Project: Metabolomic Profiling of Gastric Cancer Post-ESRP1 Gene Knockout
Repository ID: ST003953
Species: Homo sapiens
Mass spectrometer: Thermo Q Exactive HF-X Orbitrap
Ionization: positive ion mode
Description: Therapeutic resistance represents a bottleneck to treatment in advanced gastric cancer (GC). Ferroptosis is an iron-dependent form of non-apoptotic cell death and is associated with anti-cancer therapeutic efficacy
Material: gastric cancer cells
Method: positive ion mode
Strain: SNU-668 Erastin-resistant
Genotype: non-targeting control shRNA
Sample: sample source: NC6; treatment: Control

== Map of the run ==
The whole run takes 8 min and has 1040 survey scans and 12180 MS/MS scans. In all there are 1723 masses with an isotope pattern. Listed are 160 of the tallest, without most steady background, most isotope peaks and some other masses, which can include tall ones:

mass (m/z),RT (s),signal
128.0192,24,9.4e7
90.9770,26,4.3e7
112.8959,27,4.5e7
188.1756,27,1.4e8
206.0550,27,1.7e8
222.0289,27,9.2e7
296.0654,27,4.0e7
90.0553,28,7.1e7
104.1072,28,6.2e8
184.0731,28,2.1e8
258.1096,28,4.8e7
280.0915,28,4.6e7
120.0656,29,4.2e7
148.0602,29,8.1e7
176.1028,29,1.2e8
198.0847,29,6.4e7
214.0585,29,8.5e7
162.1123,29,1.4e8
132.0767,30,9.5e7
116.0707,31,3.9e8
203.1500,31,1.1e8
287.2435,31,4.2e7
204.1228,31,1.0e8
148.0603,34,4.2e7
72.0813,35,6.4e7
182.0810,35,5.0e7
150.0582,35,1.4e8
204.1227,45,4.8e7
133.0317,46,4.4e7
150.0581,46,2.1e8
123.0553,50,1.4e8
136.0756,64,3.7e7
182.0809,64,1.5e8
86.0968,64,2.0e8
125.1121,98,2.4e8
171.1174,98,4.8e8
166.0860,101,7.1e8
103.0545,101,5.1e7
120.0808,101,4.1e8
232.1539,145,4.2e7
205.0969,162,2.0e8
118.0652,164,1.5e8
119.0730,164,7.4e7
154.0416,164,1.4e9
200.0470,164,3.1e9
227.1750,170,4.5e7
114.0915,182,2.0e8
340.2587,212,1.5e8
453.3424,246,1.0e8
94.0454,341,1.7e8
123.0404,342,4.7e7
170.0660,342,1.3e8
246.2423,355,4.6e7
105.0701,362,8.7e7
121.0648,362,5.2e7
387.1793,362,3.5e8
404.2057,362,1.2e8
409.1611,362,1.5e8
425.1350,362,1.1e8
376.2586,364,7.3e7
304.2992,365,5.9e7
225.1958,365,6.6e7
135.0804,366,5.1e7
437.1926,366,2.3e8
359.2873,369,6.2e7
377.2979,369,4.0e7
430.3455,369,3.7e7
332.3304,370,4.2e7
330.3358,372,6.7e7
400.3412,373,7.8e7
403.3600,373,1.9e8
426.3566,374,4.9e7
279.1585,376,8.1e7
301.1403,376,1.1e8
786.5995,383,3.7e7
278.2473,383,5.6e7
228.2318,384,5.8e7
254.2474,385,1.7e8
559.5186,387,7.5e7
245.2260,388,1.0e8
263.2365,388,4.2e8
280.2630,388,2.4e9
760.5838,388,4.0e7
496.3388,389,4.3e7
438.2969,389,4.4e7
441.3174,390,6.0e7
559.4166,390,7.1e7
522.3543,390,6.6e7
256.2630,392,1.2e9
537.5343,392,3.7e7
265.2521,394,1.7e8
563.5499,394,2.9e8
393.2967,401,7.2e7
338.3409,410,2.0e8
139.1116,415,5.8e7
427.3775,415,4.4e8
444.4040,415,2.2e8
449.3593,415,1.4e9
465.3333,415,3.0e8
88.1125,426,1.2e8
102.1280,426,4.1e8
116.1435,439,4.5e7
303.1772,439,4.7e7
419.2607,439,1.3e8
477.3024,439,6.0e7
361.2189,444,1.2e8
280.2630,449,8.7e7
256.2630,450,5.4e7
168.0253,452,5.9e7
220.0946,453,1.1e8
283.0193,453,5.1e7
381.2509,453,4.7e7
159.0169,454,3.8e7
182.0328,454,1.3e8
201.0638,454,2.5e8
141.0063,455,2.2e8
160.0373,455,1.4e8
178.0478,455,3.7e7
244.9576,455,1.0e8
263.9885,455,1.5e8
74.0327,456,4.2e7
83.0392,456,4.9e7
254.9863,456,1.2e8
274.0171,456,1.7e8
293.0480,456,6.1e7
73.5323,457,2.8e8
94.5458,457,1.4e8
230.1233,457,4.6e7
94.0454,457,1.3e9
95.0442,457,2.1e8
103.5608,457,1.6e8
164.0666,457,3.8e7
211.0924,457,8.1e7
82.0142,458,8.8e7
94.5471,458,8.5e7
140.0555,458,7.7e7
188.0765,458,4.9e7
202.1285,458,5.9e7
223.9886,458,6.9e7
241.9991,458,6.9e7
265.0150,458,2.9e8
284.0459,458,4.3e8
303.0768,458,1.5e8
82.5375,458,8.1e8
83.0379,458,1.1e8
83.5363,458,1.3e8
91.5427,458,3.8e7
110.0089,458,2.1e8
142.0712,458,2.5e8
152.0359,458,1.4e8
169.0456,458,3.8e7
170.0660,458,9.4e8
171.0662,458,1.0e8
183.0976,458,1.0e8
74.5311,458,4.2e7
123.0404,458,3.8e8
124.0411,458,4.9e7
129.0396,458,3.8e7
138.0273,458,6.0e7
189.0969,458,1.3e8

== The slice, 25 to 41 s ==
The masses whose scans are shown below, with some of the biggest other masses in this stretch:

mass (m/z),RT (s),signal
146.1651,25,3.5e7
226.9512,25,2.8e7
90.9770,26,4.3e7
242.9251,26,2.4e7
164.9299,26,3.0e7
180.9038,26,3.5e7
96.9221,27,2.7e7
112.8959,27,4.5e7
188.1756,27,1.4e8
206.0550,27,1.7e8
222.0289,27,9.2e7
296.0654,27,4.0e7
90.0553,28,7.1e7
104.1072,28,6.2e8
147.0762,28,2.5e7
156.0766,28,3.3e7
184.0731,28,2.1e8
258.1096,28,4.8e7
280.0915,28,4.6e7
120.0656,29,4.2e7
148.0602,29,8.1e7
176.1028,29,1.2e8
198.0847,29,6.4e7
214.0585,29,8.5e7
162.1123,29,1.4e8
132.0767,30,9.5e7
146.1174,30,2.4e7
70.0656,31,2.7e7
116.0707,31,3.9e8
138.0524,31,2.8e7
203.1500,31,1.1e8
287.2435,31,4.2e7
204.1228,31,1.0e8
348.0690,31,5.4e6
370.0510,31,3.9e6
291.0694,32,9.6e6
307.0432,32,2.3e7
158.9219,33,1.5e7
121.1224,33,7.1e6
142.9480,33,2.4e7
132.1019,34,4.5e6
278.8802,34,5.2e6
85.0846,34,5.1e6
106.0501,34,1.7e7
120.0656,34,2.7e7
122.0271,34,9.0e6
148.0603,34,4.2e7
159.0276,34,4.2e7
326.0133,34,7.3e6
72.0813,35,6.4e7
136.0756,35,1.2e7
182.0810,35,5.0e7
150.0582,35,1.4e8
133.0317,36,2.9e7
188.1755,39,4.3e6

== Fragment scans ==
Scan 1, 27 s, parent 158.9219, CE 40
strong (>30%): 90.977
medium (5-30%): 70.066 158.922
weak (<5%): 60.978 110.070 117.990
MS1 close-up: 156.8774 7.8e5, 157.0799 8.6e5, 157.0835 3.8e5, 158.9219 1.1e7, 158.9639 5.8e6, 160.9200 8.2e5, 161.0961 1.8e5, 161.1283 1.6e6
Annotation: Reads as inorganic or metal-containing ion. Estimated probability 0.80.

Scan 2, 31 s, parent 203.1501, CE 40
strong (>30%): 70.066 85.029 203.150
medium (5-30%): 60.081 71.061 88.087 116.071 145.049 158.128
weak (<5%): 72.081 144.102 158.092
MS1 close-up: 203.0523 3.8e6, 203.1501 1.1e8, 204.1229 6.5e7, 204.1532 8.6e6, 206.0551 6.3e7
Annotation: C8H19N4O2+; most likely C8H18N4O2 as [M+H]+. No structure assigned. Estimated probability 0.80. Likely class: Carboxylic acids and derivatives.
Peak formulas, by exact mass: 203.150 precursor | 158.128 C7H16N3O+ (CH3NO lost) | 116.071 C5H10NO2+ (C3H9N3 lost) | 88.087 C3H10N3+ (C5H9NO2 lost) | 85.029 C4H5O2+ (C4H14N4 lost) | 71.061 C3H7N2+ (C5H12N2O2 lost) | 70.066 C4H8N+ (C4H11N3O2 lost) | 60.081 C3H10N+ (C5H9N3O2 lost)
Ranked candidates for C8H18N4O2 [M+H]+: Symmetric dimethylarginine, CN=C(NC)NCCCC(N)C(=O)O (0.21) | not listed (0.79)

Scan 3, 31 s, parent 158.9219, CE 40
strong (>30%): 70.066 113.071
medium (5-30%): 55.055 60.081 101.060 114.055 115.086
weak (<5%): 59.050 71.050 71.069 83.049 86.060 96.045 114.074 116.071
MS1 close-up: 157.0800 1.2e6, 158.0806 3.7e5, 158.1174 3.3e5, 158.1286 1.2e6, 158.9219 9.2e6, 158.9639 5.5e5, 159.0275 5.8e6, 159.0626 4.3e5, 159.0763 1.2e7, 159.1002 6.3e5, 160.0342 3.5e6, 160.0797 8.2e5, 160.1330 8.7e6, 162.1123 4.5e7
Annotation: Reads as inorganic or metal-containing ion. This scan alone may not settle the call. Estimated probability 0.78. The spectrum may be mixed.

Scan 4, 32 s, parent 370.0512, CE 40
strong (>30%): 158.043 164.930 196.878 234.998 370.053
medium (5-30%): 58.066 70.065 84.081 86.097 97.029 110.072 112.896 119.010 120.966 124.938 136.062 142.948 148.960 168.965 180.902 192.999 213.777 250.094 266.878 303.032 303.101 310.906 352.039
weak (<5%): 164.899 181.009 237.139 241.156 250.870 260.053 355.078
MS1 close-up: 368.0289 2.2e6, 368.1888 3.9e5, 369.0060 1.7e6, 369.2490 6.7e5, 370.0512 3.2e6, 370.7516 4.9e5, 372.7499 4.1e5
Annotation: The ion is C10H14N5NaO7P+. Another ion of the same compound would help confirm this.

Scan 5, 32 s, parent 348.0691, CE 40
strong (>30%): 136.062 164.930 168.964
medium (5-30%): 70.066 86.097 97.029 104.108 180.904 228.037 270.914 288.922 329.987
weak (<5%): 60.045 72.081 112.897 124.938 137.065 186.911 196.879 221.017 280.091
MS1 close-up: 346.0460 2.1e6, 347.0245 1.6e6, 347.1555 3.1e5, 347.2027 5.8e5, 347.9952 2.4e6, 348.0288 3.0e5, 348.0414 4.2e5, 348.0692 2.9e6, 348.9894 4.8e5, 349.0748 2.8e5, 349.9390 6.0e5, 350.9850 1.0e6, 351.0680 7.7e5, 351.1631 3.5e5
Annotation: Best ion formula, uncertain: C10H15N5O7P+. The spectrum may be mixed.

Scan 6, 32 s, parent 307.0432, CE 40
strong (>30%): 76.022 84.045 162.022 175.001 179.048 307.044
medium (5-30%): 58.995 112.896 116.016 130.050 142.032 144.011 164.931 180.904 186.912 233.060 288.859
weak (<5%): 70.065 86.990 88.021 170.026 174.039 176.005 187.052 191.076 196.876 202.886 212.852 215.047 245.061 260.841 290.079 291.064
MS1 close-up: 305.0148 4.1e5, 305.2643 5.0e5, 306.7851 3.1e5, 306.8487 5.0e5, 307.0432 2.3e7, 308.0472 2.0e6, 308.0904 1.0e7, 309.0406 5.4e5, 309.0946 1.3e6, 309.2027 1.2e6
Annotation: Best ion formula, uncertain: C10H12KN4O5+. Another ion of the same compound would help confirm this.

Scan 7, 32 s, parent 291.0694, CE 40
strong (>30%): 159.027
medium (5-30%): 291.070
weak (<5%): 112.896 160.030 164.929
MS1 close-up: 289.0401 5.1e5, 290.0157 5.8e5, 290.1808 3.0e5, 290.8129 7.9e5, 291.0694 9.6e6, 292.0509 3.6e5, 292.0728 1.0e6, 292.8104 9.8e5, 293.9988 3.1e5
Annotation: [M+Na]+ of C10H12N4O5, probably Inosine, O=c1nc[nH]c2c1ncn2C1OC(CO)C(O)C1O. Estimated probability 0.73.
Peak formulas, by exact mass: 291.070 precursor | 159.027 C5H4N4NaO+ (C5H8O4 lost)
Ranked candidates for C10H12N4O5 [M+Na]+: Inosine, O=c1nc[nH]c2c1ncn2C1OC(CO)C(O)C1O (0.73) | Allopurinol riboside, OCC1OC(n2ncc3c(O)ncnc32)C(O)C1O (0.04) | not listed (0.23)

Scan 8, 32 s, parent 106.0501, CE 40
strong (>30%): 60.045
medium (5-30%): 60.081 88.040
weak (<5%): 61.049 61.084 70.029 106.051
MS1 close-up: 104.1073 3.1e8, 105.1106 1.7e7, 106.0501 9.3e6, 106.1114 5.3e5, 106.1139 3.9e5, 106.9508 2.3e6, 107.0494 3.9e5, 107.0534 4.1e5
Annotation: [M+H]+ of C3H7NO3, probably SERINE, NC(CO)C(=O)O. Estimated probability 0.83.
Peak formulas, by exact mass: 106.051 precursor | 88.040 C3H6NO2+ (H2O lost) | 60.045 C2H6NO+ (CH2O2 lost)
Ranked candidates for C3H7NO3 [M+H]+: SERINE, NC(CO)C(=O)O (0.83) | not listed (0.17)

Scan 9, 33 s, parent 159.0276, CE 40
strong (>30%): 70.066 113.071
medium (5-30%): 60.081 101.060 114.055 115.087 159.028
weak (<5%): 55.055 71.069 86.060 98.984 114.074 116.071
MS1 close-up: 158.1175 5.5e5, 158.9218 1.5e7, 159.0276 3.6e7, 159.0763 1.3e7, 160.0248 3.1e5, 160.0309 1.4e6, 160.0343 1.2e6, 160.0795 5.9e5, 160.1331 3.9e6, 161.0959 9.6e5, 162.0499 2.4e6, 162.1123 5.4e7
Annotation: The ion is C5H4N4NaO+. Possibly formed in the source. Much of the strong signal is not assigned to this ion.

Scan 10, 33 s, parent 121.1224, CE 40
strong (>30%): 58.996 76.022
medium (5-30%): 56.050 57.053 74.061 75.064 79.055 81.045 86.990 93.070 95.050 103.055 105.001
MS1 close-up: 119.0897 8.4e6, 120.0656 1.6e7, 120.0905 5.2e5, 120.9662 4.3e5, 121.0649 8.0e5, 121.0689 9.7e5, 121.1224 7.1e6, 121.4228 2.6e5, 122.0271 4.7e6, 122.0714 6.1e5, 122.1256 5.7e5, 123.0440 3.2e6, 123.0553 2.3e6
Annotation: Not annotated.

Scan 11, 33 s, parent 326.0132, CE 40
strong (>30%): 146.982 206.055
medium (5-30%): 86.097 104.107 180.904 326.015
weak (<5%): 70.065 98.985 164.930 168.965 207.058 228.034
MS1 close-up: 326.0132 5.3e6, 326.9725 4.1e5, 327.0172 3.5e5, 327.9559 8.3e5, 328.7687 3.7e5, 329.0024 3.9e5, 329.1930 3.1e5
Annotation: Fragments with one fitting formula: 104.107 C5H14NO+, 86.097 C5H12N+.

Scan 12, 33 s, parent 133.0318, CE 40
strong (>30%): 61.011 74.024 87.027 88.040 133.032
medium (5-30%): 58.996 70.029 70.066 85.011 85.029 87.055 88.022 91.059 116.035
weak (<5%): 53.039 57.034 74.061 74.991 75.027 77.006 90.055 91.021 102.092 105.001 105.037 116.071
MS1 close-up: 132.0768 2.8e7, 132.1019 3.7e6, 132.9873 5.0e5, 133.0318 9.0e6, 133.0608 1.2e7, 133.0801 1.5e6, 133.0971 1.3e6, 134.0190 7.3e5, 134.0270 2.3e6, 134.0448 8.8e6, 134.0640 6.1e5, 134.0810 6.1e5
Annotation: The ion is C5H9O2S+. Another ion of the same compound would help confirm this. Much of the strong signal is not assigned to this ion. The spectrum may be mixed.

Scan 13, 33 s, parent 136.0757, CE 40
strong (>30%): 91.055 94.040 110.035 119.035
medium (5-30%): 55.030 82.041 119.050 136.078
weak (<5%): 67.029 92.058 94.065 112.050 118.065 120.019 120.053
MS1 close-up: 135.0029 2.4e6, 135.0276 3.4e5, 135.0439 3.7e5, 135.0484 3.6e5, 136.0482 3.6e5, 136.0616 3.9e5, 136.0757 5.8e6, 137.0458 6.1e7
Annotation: The ion is C8H10NO+. Possibly formed in the source. Much of the strong signal is not assigned to this ion.

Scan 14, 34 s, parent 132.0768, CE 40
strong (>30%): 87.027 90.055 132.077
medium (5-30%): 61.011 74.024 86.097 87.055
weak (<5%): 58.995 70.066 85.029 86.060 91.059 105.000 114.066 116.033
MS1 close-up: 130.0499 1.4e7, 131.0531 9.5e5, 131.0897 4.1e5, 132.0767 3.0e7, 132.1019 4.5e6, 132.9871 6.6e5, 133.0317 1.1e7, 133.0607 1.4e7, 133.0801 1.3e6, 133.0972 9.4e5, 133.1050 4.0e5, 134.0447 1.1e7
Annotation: Tentatively Creatine, CN(CC(=O)O)C(=N)N (C4H9N3O2, [M+H]+). Estimated probability 0.61. Likely class: Carboxylic acids and derivatives.
Peak formulas, by exact mass: 132.077 precursor | 90.055 C3H8NO2+ (CH2N2 lost) | 87.055 C3H7N2O+ (CH3NO lost) | 74.024 C2H4NO2+ (C2H6N2 lost)
Ranked candidates for C4H9N3O2 [M+H]+: Creatine, CN(CC(=O)O)C(=N)N (0.61) | 2-carbamimidamidopropanoic acid, CC(NC(=N)N)C(=O)O (0.08) | not listed (0.31)

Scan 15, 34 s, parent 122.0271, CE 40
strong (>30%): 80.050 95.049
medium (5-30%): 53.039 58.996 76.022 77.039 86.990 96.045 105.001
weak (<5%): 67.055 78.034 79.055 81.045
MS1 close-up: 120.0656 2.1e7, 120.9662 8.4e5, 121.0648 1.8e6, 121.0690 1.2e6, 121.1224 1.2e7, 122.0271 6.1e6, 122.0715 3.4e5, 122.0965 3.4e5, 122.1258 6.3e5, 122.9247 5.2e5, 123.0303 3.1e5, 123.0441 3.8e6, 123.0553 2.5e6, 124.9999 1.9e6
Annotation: Best ion formula, uncertain: C3H8NO2S+. Much of the strong signal is not assigned to this ion.

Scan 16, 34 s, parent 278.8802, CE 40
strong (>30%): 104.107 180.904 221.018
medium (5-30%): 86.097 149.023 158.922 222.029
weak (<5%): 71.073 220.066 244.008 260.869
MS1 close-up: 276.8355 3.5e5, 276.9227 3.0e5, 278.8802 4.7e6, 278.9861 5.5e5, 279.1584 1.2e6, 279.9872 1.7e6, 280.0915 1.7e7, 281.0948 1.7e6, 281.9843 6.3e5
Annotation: Losses from the precursor: H3PO4 to 180.904.

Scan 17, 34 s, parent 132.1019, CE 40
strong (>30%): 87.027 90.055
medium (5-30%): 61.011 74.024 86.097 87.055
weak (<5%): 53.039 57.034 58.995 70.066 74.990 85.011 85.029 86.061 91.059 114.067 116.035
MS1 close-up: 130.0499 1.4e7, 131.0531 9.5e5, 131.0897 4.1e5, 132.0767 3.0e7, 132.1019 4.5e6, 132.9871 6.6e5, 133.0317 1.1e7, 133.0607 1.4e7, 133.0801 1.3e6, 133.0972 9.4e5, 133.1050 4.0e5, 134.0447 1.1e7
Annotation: The ion is C6H14NO2+. This scan alone may not settle the call. Estimated probability 0.98. The spectrum may be mixed.
Peak formulas, by exact mass: 90.055 C3H8NO2+ (C3H6 lost) | 86.097 C5H12N+ (CH2O2 lost) | 74.024 C2H4NO2+ (C4H10 lost)
Ranked candidates for C6H13NO2 [M+H]+: Aminocaproic acid, NCCCCCC(=O)O (0.09) | 4-amino-2-hydroxyhexan-3-one, CCC(N)C(=O)C(C)O (0.03) | not listed (0.88)

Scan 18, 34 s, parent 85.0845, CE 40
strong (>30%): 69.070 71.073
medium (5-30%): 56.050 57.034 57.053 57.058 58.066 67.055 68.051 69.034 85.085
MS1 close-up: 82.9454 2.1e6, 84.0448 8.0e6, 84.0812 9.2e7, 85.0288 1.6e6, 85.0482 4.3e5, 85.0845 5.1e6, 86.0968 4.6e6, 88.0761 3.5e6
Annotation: Not annotated.

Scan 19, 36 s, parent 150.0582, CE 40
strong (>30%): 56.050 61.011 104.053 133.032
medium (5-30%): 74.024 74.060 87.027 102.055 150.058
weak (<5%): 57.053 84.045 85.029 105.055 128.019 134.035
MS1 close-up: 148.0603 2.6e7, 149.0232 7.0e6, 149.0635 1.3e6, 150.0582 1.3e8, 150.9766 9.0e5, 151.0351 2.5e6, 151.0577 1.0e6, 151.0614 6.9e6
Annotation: Methionine, C5H11NO2S, [M+H]+, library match (level 2). SMILES CSCCC(N)C(=O)O.
Peak formulas, by exact mass: 150.058 precursor | 133.032 C5H9O2S+ (NH3 lost) | 104.053 C4H10NS+ (CH2O2 lost) | 102.055 C4H8NO2+ (CH4S lost) | 87.027 C4H7S+ (CH5NO2 lost) | 85.029 C4H5O2+ | 84.045 C4H6NO+ | 74.060 C3H8NO+ (C2H4OS lost) | 74.024 C2H4NO2+ (C3H8S lost) | 61.011 C2H5S+ (C3H7NO2 lost) | 56.050 C3H6N+ (C2H6O2S lost)

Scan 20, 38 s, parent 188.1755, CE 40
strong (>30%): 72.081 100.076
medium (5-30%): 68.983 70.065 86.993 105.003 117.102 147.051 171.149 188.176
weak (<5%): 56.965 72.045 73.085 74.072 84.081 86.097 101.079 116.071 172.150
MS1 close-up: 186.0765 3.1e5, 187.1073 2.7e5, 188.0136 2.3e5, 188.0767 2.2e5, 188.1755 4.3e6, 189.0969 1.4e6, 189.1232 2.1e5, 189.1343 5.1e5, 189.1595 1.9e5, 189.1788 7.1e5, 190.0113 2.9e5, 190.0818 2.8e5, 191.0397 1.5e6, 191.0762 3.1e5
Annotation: C9H21N3O, [M+H]+: N1-Acetylspermidine or an isomer (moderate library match). CC(=O)NCCCNCCCCN.
Peak formulas, by exact mass: 188.176 precursor | 171.149 C9H19N2O+ (NH3 lost) | 117.102 C5H13N2O+ (C4H9N lost) | 100.076 C5H10NO+ (C4H12N2 lost) | 86.097 C5H12N+ (C4H10N2O lost) | 84.081 C5H10N+ (C4H12N2O lost) | 72.081 C4H10N+ (C5H12N2O lost) | 72.045 C3H6NO+ (C6H16N2 lost) | 70.065 C4H8N+ (C5H14N2O lost)

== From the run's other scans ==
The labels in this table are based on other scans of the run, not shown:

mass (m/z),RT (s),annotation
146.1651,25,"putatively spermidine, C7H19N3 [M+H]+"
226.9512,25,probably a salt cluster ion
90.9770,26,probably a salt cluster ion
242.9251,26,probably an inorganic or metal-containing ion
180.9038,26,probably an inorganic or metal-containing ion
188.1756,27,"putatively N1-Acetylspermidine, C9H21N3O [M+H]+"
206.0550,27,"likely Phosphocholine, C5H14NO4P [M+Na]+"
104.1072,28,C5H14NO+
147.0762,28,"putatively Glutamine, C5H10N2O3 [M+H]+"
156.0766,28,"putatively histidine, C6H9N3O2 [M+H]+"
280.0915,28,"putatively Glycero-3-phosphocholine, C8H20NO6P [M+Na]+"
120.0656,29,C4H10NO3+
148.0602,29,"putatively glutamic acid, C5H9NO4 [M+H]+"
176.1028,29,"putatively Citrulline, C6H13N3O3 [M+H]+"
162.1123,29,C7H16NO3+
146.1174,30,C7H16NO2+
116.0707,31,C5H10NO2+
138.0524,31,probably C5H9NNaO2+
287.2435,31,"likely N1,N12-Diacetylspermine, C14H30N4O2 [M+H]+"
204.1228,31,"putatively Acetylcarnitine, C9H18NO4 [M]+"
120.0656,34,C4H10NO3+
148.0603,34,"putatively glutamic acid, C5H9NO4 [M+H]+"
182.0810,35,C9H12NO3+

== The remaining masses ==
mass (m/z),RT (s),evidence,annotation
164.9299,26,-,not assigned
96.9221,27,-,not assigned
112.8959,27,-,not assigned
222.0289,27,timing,probably [M+K]+ of the molecule that gives 206.0550 (likely Phosphocholine)
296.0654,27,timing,probably [M+K]+ of the molecule that gives 280.0915 (putatively Glycero-3-phosphocholine)
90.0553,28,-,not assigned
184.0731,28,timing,probably [M+H]+ of the molecule that gives 206.0550 (likely Phosphocholine)
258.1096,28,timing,probably [M+H]+ of the molecule that gives 280.0915 (putatively Glycero-3-phosphocholine)
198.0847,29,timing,probably [M+Na]+ of the molecule that gives 176.1028 (putatively Citrulline)
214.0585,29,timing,probably [M+K]+ of the molecule that gives 176.1028 (putatively Citrulline)
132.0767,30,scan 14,"tentatively Creatine, C4H9N3O2 [M+H]+"
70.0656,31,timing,probably an in-source fragment of the molecule that gives 203.1500 (C8H18N4O2)
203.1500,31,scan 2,probably C8H18N4O2 [M+H]+
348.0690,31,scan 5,tentatively C10H15N5O7P+ (the spectrum may be mixed)
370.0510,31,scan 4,probably C10H14N5NaO7P+
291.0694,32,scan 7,"likely Inosine, C10H12N4O5 [M+Na]+"
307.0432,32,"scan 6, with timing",probably [M+K]+ of the molecule that gives 291.0694 (likely Inosine)
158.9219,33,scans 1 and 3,probably an inorganic or metal-containing ion
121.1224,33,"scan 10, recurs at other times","not assigned (perhaps background, or a peak's tail)"
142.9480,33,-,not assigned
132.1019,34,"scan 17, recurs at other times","probably C6H14NO2+ (the spectrum may be mixed) (perhaps background, or a peak's tail)"
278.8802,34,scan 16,not assigned
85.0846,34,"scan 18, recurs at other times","not assigned (perhaps background, or a peak's tail)"
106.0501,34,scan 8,"likely SERINE, C3H7NO3 [M+H]+"
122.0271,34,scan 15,tentatively C3H8NO2S+ (the spectrum may be mixed)
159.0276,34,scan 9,probably C5H4N4NaO+ (the spectrum may be mixed)
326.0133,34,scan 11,not assigned
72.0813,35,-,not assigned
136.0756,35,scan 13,probably C8H10NO+ (the spectrum may be mixed)
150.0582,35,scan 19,"putatively Methionine, C5H11NO2S [M+H]+"
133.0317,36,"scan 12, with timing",probably [M+H-NH3]+ of the molecule that gives 150.0582 (putatively Methionine)
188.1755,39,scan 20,"tentatively N1-Acetylspermidine or an isomer, C9H21N3O [M+H]+"

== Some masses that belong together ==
- At 27 s, 3 masses probably come from one molecule, likely Phosphocholine (C5H14NO4P): 206.0550 [M+Na]+, 184.0731 [M+H]+ and 222.0289 [M+K]+.
- At 28 s, 3 masses probably come from one molecule, putatively Glycero-3-phosphocholine (C8H20NO6P): 280.0915 [M+Na]+, 258.1096 [M+H]+ and 296.0654 [M+K]+.
- At 29 s, 3 masses probably come from one molecule, putatively Citrulline (C6H13N3O3): 176.1028 [M+H]+, 198.0847 [M+Na]+ and 214.0585 [M+K]+.
- At 31 s, 2 masses probably come from one molecule, C8H18N4O2: 203.1500 [M+H]+ and 70.0656 fragment.
- At 32 s, 2 masses probably come from one molecule, likely Inosine (C10H12N4O5): 291.0694 [M+Na]+ and 307.0432 [M+K]+.
- At 35 s, 2 masses probably come from one molecule, putatively Methionine (C5H11NO2S): 150.0582 [M+H]+ and 133.0317 [M+H-NH3]+.